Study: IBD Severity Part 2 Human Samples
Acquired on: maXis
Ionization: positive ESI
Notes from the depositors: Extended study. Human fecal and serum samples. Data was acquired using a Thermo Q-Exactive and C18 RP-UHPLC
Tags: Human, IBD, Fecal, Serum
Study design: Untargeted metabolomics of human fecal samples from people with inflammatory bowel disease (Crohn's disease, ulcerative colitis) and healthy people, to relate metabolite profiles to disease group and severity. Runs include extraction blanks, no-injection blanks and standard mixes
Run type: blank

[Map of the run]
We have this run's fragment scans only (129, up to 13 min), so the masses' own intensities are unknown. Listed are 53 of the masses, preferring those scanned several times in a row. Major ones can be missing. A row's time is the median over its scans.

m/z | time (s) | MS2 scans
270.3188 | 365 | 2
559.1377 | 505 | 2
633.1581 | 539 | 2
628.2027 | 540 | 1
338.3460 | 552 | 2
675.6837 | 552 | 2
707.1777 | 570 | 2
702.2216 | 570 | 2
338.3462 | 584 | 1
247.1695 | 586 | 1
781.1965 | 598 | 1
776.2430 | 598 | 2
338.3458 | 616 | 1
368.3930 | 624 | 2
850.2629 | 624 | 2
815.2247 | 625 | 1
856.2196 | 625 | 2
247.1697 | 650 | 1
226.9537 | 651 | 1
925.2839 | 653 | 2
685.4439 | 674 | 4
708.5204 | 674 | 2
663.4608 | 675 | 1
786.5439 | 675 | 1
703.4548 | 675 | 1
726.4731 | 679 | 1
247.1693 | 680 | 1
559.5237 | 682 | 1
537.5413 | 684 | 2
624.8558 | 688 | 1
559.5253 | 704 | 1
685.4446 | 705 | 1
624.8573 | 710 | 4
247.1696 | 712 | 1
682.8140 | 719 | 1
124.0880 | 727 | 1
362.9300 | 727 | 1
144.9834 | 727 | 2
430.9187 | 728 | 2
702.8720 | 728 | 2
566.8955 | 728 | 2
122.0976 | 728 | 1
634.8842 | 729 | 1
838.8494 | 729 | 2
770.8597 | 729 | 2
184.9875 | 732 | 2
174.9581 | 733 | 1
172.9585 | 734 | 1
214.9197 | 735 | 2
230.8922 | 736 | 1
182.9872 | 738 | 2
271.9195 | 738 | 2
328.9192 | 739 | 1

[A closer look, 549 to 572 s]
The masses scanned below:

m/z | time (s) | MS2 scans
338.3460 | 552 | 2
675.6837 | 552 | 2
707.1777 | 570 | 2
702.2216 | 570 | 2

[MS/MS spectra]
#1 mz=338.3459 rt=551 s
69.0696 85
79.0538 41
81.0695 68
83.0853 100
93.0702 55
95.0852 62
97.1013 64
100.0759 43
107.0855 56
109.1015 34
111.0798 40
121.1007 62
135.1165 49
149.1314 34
Fragments: 83.0853 C6H11+, 81.0695 C6H9+, 69.0696 C5H9+. C22H44NO+; most likely C22H43NO as [M+H]+. No structure assigned. Confidence 0.91.

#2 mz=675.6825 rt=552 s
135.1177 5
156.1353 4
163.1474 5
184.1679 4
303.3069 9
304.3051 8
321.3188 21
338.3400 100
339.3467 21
Elutes with scan 1, and the two masses fit one molecule, C22H43NO, as [M+H]+ there and [2M+H]+ here. So this ion is probably C44H87N2O2+.

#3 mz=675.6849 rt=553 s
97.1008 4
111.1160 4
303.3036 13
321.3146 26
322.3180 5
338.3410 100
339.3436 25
Elutes with scan 1, and the two masses fit one molecule, C22H43NO, as [M+H]+ there and [2M+H]+ here. So this ion is probably C44H87N2O2+.

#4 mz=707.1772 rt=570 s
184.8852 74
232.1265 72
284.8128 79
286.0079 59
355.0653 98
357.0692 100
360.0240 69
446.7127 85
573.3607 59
The ion is C30H36NaO18+. Another ion of the same compound would help confirm this. Confidence 0.96.

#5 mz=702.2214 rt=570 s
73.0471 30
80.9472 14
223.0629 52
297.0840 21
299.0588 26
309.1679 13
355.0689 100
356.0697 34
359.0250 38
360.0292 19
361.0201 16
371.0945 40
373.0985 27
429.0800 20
Likely siloxane background ion. Confidence 1.00.

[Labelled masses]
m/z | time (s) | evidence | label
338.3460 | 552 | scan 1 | probably C22H43NO [M+H]+
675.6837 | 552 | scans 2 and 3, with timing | probably [2M+H]+ of the molecule that gives 338.3460 (C22H43NO)
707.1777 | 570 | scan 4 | probably C30H36NaO18+
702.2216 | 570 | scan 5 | probably a siloxane background ion

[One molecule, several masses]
- At 552 s, 2 masses probably come from one molecule, C22H43NO: 338.3460 [M+H]+ and 675.6837 [2M+H]+.